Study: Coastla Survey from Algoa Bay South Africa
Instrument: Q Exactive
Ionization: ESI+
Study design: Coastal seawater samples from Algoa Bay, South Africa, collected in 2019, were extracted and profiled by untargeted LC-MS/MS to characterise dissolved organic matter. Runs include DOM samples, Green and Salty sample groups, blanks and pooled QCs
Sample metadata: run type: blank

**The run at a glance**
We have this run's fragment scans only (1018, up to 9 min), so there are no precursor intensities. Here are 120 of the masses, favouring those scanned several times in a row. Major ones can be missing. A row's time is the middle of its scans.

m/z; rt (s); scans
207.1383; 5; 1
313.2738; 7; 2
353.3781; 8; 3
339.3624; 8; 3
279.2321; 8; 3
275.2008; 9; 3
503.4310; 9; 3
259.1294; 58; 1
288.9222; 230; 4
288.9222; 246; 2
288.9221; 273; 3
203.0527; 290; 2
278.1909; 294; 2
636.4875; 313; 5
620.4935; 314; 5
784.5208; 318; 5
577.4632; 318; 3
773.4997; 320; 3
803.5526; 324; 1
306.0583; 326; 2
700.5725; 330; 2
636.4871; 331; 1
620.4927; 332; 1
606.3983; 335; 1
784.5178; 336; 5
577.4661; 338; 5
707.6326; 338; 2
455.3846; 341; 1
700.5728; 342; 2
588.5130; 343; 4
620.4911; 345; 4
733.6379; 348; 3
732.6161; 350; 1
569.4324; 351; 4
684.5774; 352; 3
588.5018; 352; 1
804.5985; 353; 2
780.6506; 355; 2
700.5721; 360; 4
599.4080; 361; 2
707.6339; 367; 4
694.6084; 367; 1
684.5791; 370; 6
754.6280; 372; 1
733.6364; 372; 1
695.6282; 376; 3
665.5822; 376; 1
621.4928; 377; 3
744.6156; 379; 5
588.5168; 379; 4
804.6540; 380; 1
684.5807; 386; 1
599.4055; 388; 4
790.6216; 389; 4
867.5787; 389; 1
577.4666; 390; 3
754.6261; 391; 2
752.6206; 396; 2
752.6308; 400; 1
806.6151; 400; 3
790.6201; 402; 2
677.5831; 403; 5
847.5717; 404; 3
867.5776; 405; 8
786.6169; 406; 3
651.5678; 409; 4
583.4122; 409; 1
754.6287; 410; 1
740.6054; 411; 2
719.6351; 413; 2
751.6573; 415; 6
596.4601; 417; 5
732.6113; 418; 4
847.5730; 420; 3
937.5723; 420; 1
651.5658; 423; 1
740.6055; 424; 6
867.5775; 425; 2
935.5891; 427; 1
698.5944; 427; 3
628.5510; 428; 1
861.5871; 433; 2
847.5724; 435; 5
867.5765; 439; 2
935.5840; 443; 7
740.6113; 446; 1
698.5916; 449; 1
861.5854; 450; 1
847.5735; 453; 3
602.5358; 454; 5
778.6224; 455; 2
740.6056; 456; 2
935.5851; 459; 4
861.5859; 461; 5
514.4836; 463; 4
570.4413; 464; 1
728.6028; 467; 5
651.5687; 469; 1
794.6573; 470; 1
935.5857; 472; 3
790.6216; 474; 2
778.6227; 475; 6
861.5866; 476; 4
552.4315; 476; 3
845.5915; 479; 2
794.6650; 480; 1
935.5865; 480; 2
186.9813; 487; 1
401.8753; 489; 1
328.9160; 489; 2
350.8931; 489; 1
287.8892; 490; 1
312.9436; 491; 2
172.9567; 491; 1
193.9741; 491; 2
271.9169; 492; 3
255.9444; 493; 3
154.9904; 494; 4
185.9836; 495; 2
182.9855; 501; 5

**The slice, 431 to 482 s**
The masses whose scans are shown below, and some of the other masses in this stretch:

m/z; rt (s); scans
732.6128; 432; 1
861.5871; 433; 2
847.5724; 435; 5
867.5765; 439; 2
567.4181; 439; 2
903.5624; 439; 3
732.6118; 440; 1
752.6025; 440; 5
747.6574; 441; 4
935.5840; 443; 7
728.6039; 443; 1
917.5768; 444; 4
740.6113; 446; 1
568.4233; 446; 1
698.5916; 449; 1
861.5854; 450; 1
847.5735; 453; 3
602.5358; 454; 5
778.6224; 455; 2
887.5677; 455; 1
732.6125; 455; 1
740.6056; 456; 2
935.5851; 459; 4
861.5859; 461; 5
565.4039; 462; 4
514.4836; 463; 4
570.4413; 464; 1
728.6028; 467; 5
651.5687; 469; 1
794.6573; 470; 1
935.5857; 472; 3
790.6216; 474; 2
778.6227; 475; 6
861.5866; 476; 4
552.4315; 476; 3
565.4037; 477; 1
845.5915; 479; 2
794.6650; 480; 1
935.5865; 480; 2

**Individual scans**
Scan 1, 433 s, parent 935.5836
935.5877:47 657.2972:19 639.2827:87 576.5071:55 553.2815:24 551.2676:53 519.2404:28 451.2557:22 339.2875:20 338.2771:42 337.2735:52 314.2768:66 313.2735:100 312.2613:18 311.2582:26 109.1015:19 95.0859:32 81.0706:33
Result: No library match. No formula scored well. By mass alone: 109.1015 C8H13+, 95.0859 C7H11+, 81.0706 C6H9+.

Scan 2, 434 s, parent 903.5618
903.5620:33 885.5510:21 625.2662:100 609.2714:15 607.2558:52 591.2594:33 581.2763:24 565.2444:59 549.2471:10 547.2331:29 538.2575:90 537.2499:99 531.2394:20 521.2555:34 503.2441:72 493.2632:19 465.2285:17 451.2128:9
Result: Tentatively C=Cc1c(C)c2cc3nc(c4c5nc(cc6[nH]c(cc1[nH]2)c(C)c6CC)C(C)=C5C(=O)OC4(O)C(=O)OC)C(CCC(=O)OCC=C(C)CCCC(C)CCCC(C)CCCC(C)C)C3C or a related isomer (C55H74N4O7, [M+H]+).
Annotated peaks:
- 493.2632 C36H33N2+
- 537.2499 C32H33N4O4+
- 538.2575 C29H36N3O7+
- 547.2331 C33H31N4O4+
- 565.2444 C33H33N4O5+
- 581.2763 C34H37N4O5+
- 591.2594 C35H35N4O5+
- 607.2558 C35H35N4O6+
- 609.2714 C35H37N4O6+
- 625.2662 C35H37N4O7+
- 885.5510 C55H73N4O6+ (loss of H2O)
- 903.5620 C55H75N4O7+ (precursor)

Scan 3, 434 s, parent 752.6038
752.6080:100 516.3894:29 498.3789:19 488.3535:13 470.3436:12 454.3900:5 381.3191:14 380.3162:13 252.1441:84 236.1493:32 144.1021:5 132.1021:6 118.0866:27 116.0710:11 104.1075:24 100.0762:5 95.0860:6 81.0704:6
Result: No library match. Tentative formulas, best first: C44H82NO8+, score 0.76. If right, neutral C44H81NO8, [M+H]+. Under C44H82NO8+: assigned product ions: 516.3894 C28H54NO7+, 498.3789 C28H52NO6+, 454.3900 C27H52NO4+, 380.3162 C23H42NO3+, 252.1441 C10H22NO6+, 236.1493 C10H22NO5+, 144.1021 C7H14NO2+, 132.1021 C6H14NO2+, 118.0866 C5H12NO2+, 116.0710 C5H10NO2+, 104.1075 C5H14NO+, 100.0762 C5H10NO+, 95.0860 C7H11+, 81.0704 C6H9+.

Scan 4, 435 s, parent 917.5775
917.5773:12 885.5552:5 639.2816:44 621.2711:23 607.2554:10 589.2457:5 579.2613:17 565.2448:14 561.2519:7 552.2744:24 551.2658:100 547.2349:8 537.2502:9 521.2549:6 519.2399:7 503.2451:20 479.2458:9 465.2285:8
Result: Tentative composition C56H77N4O7+.
Annotated peaks:
- 479.2458 C30H31N4O2+
- 537.2502 C32H33N4O4+
- 547.2349 C33H31N4O4+
- 551.2658 C33H35N4O4+
- 552.2744 C35H38NO5+
- 565.2448 C33H33N4O5+
- 579.2613 C34H35N4O5+
- 589.2457 C35H33N4O5+
- 607.2554 C35H35N4O6+
- 621.2711 C36H37N4O6+
- 639.2816 C36H39N4O7+
- 885.5552 C55H73N4O6+ (loss of CH4O)
- 917.5773 C56H77N4O7+ (precursor)
Chance of each structure for C56H76N4O7 [M+H]+:
- 16% C=Cc1c(C)c2cc3nc(c4c5nc(cc6[nH]c(cc1[nH]2)c(C)c6CC)C(C)=C5C(=O)OC4(OC)C(=O)OC)C(CCC(=O)OCC=C(C)CCCC(C)CCCC(C)CCCC(C)C)C3C
- 6% C=Cc1c2[nH]c(c1C)C=C1N=C(C(=C(O)C(=O)OC)C3=NC(=CC4=NC(=C2)C(C)=C4CC)C(C)=C3C(=O)OC)C(CCC(=O)OCC=C(C)CCCC(C)CCCC(C)CCCC(C)C)C1C
- 78% other

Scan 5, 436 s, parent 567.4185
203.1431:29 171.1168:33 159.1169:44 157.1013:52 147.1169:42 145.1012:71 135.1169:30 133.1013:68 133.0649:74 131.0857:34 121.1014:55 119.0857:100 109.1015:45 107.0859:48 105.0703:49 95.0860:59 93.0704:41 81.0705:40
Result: C40H55O2+; most likely C40H54O2 as [M+H]+. No structure assigned. Class: Prenol lipids.
Annotated peaks:
- 81.0705 C6H9+
- 93.0704 C7H9+
- 95.0860 C7H11+
- 105.0703 C8H9+
- 107.0859 C8H11+
- 109.1015 C8H13+
- 119.0857 C9H11+
- 131.0857 C10H11+
- 133.0649 C9H9O+
- 133.1013 C10H13+
- 145.1012 C11H13+
- 147.1169 C11H15+
- 157.1013 C12H13+
- 159.1169 C12H15+
- 171.1168 C13H15+
- 203.1431 C14H19O+
Chance of each structure for C40H54O2 [M+H]+:
- 17% 3'-Hydroxyechinenone, CC(C=CC=C(C)C=CC1=C(C)CC(O)CC1(C)C)=CC=CC=C(C)C=CC=C(C)C=CC1=C(C)C(=O)CCC1(C)C
- 10% 4'-hydroxyechinenone, CC(C=CC=C(C)C=CC1=C(C)C(=O)CCC1(C)C)=CC=CC=C(C)C=CC=C(C)C=CC1=C(C)C(O)CCC1(C)C
- 4% CC(C=CC=C(C)C=CC1=C(C)C(=O)CCC1(C)C)=CC=CC=C(C)C=CC=C(C)C=CC1=C(C)CCC(O)C1(C)C
- 69% other

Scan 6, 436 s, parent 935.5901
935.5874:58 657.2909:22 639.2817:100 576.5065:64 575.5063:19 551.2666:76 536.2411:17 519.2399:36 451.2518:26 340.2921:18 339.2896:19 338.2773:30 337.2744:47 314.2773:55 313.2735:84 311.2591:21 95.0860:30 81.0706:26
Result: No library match. No formula scored well. By mass alone: 95.0860 C7H11+, 81.0706 C6H9+.

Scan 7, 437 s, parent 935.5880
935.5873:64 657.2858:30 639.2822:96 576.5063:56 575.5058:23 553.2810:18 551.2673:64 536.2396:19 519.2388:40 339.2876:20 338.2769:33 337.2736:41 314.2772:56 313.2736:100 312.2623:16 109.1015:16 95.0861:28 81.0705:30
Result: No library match. No formula scored well. By mass alone: 109.1015 C8H13+, 95.0861 C7H11+, 81.0705 C6H9+.

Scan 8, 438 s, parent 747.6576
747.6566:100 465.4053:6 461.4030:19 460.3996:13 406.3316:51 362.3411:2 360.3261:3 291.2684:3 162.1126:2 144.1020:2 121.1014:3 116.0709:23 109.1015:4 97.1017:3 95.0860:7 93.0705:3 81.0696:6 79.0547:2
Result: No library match. Tentative formulas, best first: C46H87N2O5+, score 0.11. By mass alone: 116.0709 C5H10NO2+, 109.1015 C8H13+, 97.1017 C7H13+, 95.0860 C7H11+, 81.0696 C6H9+.

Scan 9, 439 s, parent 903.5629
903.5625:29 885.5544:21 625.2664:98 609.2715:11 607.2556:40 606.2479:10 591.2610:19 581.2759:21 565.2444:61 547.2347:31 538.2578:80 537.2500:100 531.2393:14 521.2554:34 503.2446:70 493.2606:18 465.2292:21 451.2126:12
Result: Tentatively C=Cc1c(C)c2cc3nc(c4c5nc(cc6[nH]c(cc1[nH]2)c(C)c6CC)C(C)=C5C(=O)OC4(O)C(=O)OC)C(CCC(=O)OCC=C(C)CCCC(C)CCCC(C)CCCC(C)C)C3C or a related isomer (C55H74N4O7, [M+H]+). Class: Tetrapyrroles and derivatives.
Annotated peaks:
- 537.2500 C32H33N4O4+
- 547.2347 C33H31N4O4+
- 565.2444 C33H33N4O5+
- 581.2759 C34H37N4O5+
- 591.2610 C35H35N4O5+
- 607.2556 C35H35N4O6+
- 609.2715 C35H37N4O6+
- 625.2664 C35H37N4O7+
- 885.5544 C55H73N4O6+ (loss of H2O)
- 903.5625 C55H75N4O7+ (precursor)

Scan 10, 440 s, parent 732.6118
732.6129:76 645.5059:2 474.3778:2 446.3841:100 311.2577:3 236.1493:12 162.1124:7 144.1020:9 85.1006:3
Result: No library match. No formula scored well. By mass alone: 162.1124 C7H16NO3+, 144.1020 C7H14NO2+.

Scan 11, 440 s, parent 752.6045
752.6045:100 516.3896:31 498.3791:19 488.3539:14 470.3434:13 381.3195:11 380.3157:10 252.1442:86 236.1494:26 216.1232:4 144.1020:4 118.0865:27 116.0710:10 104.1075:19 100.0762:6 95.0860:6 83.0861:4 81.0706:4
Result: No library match. Tentative formulas, best first: C44H82NO8+, score 0.41. By mass alone: 144.1020 C7H14NO2+, 118.0865 C5H12NO2+, 116.0710 C5H10NO2+, 104.1075 C5H14NO+, 100.0762 C5H10NO+, 95.0860 C7H11+, 81.0706 C6H9+. Commonly read as 104.1075 (choline), though other structures fit.

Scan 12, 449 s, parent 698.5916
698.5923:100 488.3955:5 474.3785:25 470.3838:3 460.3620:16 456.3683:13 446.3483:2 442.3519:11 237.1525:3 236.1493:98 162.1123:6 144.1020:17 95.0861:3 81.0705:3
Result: Level 3: DGTS 31:0 | C41H79NO7 | [M+H]+.
Annotated peaks:
- 144.1020 C7H14NO2+
- 162.1123 C7H16NO3+
- 236.1493 C10H22NO5+
- 442.3519 C25H48NO5+
- 456.3683 C26H50NO5+
- 474.3785 C26H52NO6+
- 488.3955 C27H54NO6+
- 698.5923 C41H80NO7+ (precursor)

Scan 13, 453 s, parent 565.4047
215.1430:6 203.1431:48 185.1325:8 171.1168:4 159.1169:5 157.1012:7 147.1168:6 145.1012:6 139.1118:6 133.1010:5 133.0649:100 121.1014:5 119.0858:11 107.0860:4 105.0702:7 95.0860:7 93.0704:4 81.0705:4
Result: Putatively Canthaxanthin (Euglenanone) (C40H52O2, [M+H]+): CC(C=CC=C(C)C=CC1=C(C)C(=O)CCC1(C)C)=CC=CC=C(C)C=CC=C(C)C=CC1=C(C)C(=O)CCC1(C)C.
Annotated peaks:
- 81.0705 C6H9+
- 93.0704 C7H9+
- 95.0860 C7H11+
- 105.0702 C8H9+
- 107.0860 C8H11+
- 119.0858 C9H11+
- 133.0649 C9H9O+
- 133.1010 C10H13+
- 139.1118 C9H15O+
- 145.1012 C11H13+
- 147.1168 C11H15+
- 157.1012 C12H13+
- 159.1169 C12H15+
- 171.1168 C13H15+
- 185.1325 C14H17+
- 203.1431 C14H19O+
- 215.1430 C15H19O+

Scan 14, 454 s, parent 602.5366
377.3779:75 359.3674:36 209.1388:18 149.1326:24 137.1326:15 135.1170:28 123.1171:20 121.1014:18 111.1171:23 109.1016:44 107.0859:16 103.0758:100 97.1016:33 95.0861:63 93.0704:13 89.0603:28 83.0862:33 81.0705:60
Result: C35H72NO6+; most likely C35H68O6 as [M+NH4]+. No structure assigned.
Annotated peaks:
- 81.0705 C6H9+
- 83.0862 C6H11+
- 93.0704 C7H9+
- 95.0861 C7H11+
- 97.1016 C7H13+
- 103.0758 C5H11O2+
- 107.0859 C8H11+
- 109.1016 C8H13+
- 111.1171 C8H15+
- 137.1326 C10H17+
- 149.1326 C11H17+
- 209.1388 C9H21O5+

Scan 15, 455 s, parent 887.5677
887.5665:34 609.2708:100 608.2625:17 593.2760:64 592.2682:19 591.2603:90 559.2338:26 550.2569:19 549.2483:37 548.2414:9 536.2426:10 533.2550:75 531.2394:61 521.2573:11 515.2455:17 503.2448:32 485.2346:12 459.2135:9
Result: C55H75N4O6+; most likely C55H74N4O6 as [M+H]+. No structure assigned. Class: Tetrapyrroles and derivatives.
Annotated peaks:
- 531.2394 C33H31N4O3+
- 533.2550 C33H33N4O3+
- 550.2569 C33H34N4O4+•
- 559.2338 C34H31N4O4+
- 591.2603 C35H35N4O5+
- 592.2682 C35H36N4O5+•
- 593.2760 C35H37N4O5+
- 608.2625 C35H36N4O6+•
- 609.2708 C35H37N4O6+
- 887.5665 C55H75N4O6+ (precursor)

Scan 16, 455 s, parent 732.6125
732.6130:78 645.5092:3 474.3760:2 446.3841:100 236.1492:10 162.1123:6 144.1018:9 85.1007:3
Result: Precursor ion composition C45H82NO6+; no structure assigned.
Annotated peaks:
- 162.1123 C7H16NO3+
- 236.1492 C10H22NO5+
- 446.3841 C25H52NO5+
- 732.6130 C45H82NO6+ (precursor)

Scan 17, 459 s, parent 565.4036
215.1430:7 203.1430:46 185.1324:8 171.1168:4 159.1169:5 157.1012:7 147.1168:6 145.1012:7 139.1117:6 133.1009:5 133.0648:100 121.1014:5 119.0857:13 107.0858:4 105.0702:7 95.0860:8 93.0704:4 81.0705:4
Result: Level 2: Canthaxanthin (Euglenanone) | C40H52O2 | [M+H]+ | C1CC(=O)C(C)=C(C=CC(C)=CC=CC(C)=CC=CC=C(C)C=CC=C(C)C=CC2=C(C)C(=O)CCC2(C)C)C1(C)C.
Annotated peaks:
- 81.0705 C6H9+
- 93.0704 C7H9+
- 95.0860 C7H11+
- 105.0702 C8H9+
- 107.0858 C8H11+
- 119.0857 C9H11+
- 133.0648 C9H9O+
- 133.1009 C10H13+
- 139.1117 C9H15O+
- 145.1012 C11H13+
- 147.1168 C11H15+
- 157.1012 C12H13+
- 159.1169 C12H15+
- 171.1168 C13H15+
- 185.1324 C14H17+
- 203.1430 C14H19O+
- 215.1430 C15H19O+

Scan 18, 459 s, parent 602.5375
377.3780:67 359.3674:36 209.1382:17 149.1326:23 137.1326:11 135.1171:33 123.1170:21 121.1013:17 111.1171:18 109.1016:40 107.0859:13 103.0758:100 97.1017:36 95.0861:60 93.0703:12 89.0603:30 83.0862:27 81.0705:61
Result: C35H72NO6+; most likely C35H68O6 as [M+NH4]+. No structure assigned.
Annotated peaks:
- 81.0705 C6H9+
- 83.0862 C6H11+
- 93.0703 C7H9+
- 95.0861 C7H11+
- 97.1017 C7H13+
- 103.0758 C5H11O2+
- 107.0859 C8H11+
- 109.1016 C8H13+
- 111.1171 C8H15+
- 137.1326 C10H17+
- 149.1326 C11H17+
- 209.1382 C9H21O5+

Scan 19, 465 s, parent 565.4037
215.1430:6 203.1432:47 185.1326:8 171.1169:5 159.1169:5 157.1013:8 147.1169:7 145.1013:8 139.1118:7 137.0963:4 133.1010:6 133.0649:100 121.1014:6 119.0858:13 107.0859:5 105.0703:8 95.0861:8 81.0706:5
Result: [M+H]+, C40H52O2, CC(C=CC=C(C)C=CC1=C(C)C(=O)CCC1(C)C)=CC=CC=C(C)C=CC=C(C)C=CC1=C(C)C(=O)CCC1(C)C, Canthaxanthin (Euglenanone) [level 2].
Annotated peaks:
- 81.0706 C6H9+
- 95.0861 C7H11+
- 105.0703 C8H9+
- 107.0859 C8H11+
- 119.0858 C9H11+
- 133.0649 C9H9O+
- 133.1010 C10H13+
- 137.0963 C9H13O+
- 139.1118 C9H15O+
- 145.1013 C11H13+
- 147.1169 C11H15+
- 157.1013 C12H13+
- 159.1169 C12H15+
- 171.1169 C13H15+
- 185.1326 C14H17+
- 203.1432 C14H19O+
- 215.1430 C15H19O+

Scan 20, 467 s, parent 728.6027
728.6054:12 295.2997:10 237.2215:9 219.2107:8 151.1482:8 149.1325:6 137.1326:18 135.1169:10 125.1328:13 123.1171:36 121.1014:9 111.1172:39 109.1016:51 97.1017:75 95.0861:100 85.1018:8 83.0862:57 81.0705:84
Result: Tentative composition C42H82NO8+.
Annotated peaks:
- 81.0705 C6H9+
- 83.0862 C6H11+
- 85.1018 C6H13+
- 95.0861 C7H11+
- 97.1017 C7H13+
- 109.1016 C8H13+
- 111.1172 C8H15+
- 125.1328 C9H17+
- 137.1326 C10H17+
- 149.1325 C11H17+
- 151.1482 C11H19+
- 219.2107 C16H27+
- 237.2215 C16H29O+
- 295.2997 C20H39O+
- 728.6054 C42H82NO8+ (precursor)

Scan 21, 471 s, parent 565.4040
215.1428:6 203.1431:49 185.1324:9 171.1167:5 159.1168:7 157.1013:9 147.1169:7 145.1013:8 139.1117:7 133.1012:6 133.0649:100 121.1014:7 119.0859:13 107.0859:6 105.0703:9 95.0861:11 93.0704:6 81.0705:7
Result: Canthaxanthin (Euglenanone), C40H52O2, [M+H]+, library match (level 2). SMILES CC(C=CC=C(C)C=CC1=C(C)C(=O)CCC1(C)C)=CC=CC=C(C)C=CC=C(C)C=CC1=C(C)C(=O)CCC1(C)C.
Annotated peaks:
- 81.0705 C6H9+
- 93.0704 C7H9+
- 95.0861 C7H11+
- 105.0703 C8H9+
- 107.0859 C8H11+
- 119.0859 C9H11+
- 133.0649 C9H9O+
- 133.1012 C10H13+
- 139.1117 C9H15O+
- 145.1013 C11H13+
- 147.1169 C11H15+
- 157.1013 C12H13+
- 159.1168 C12H15+
- 171.1167 C13H15+
- 185.1324 C14H17+
- 203.1431 C14H19O+
- 215.1428 C15H19O+

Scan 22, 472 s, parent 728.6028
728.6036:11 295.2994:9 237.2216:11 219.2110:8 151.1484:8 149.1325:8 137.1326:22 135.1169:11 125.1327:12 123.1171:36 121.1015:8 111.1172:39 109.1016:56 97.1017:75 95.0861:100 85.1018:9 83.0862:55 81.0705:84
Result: Tentative composition C42H82NO8+.
Annotated peaks:
- 81.0705 C6H9+
- 83.0862 C6H11+
- 85.1018 C6H13+
- 95.0861 C7H11+
- 97.1017 C7H13+
- 109.1016 C8H13+
- 111.1172 C8H15+
- 125.1327 C9H17+
- 137.1326 C10H17+
- 149.1325 C11H17+
- 151.1484 C11H19+
- 219.2110 C16H27+
- 237.2216 C16H29O+
- 295.2994 C20H39O+
- 728.6036 C42H82NO8+ (precursor)

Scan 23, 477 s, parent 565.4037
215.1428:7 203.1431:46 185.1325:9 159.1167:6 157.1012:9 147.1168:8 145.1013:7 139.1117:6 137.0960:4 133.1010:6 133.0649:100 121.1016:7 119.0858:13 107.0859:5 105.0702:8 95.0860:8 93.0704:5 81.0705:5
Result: Canthaxanthin (Euglenanone), C40H52O2, [M+H]+, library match (level 2). SMILES O=C1CCC(C)(C)C(C=CC(C)=CC=CC(C)=CC=CC=C(C)C=CC=C(C)C=CC2=C(C)C(=O)CCC2(C)C)=C1C.
Annotated peaks:
- 81.0705 C6H9+
- 93.0704 C7H9+
- 95.0860 C7H11+
- 105.0702 C8H9+
- 107.0859 C8H11+
- 119.0858 C9H11+
- 133.0649 C9H9O+
- 133.1010 C10H13+
- 137.0960 C9H13O+
- 139.1117 C9H15O+
- 145.1013 C11H13+
- 147.1168 C11H15+
- 157.1012 C12H13+
- 159.1167 C12H15+
- 185.1325 C14H17+
- 203.1431 C14H19O+
- 215.1428 C15H19O+

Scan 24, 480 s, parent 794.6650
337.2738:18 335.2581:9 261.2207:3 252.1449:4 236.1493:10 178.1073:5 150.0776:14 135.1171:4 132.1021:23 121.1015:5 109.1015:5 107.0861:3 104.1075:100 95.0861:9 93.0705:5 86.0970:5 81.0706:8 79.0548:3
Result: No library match. No formula scored well. By mass alone: 150.0776 C6H8N5+, 132.1021 C6H14NO2+, 109.1015 C8H13+, 104.1075 C5H14NO+, 95.0861 C7H11+, 93.0705 C7H9+, 81.0706 C6H9+. Commonly read as 104.1075 (choline), though other structures fit.

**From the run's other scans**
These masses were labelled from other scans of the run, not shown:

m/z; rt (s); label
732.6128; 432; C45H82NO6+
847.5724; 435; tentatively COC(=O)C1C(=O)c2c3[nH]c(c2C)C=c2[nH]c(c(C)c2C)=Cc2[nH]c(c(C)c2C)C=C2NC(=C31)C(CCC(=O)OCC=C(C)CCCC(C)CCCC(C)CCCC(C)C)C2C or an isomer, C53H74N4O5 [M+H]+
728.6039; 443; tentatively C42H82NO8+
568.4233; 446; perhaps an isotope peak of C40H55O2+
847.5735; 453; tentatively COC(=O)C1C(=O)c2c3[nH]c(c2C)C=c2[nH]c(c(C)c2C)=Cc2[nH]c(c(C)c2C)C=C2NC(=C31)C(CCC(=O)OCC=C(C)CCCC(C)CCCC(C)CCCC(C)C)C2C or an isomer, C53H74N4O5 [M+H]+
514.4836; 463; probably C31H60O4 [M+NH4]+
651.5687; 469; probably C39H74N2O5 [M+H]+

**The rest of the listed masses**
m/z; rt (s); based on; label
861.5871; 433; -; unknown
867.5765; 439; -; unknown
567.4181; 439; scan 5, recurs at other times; probably C40H54O2 [M+H]+ (perhaps background, or a peak's tail)
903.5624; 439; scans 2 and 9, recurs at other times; tentatively C=Cc1c(C)c2cc3nc(c4c5nc(cc6[nH]c(cc1[nH]2)c(C)c6CC)C(C)=C5C(=O)OC4(O)C(=O)OC)C(CCC(=O)OCC=C(C)CCCC(C)CCCC(C)CCCC(C)C)C3C or an isomer, C55H74N4O7 [M+H]+ (perhaps background, or a peak's tail)
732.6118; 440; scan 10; unknown
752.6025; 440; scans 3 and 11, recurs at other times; unknown (perhaps background, or a peak's tail)
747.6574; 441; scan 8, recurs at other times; unknown (perhaps background, or a peak's tail)
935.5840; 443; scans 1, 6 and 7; unknown
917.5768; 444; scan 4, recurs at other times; tentatively C56H77N4O7+ (perhaps background, or a peak's tail)
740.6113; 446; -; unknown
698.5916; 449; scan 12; DGTS 31:0, C41H79NO7 [M+H]+
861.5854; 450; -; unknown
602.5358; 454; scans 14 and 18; probably C35H68O6 [M+NH4]+
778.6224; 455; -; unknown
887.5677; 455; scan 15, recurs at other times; probably C55H74N4O6 [M+H]+ (perhaps background, or a peak's tail)
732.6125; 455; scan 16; C45H82NO6+
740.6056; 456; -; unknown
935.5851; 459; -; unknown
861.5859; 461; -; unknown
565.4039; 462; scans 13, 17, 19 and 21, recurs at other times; putatively Canthaxanthin (Euglenanone), C40H52O2 [M+H]+ (perhaps background, or a peak's tail)
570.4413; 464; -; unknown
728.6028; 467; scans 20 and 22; tentatively C42H82NO8+
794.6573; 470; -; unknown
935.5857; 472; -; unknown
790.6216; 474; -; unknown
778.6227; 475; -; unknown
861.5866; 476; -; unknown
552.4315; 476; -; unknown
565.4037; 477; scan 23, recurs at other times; putatively Canthaxanthin (Euglenanone), C40H52O2 [M+H]+ (perhaps background, or a peak's tail)
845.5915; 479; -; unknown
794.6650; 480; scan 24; unknown
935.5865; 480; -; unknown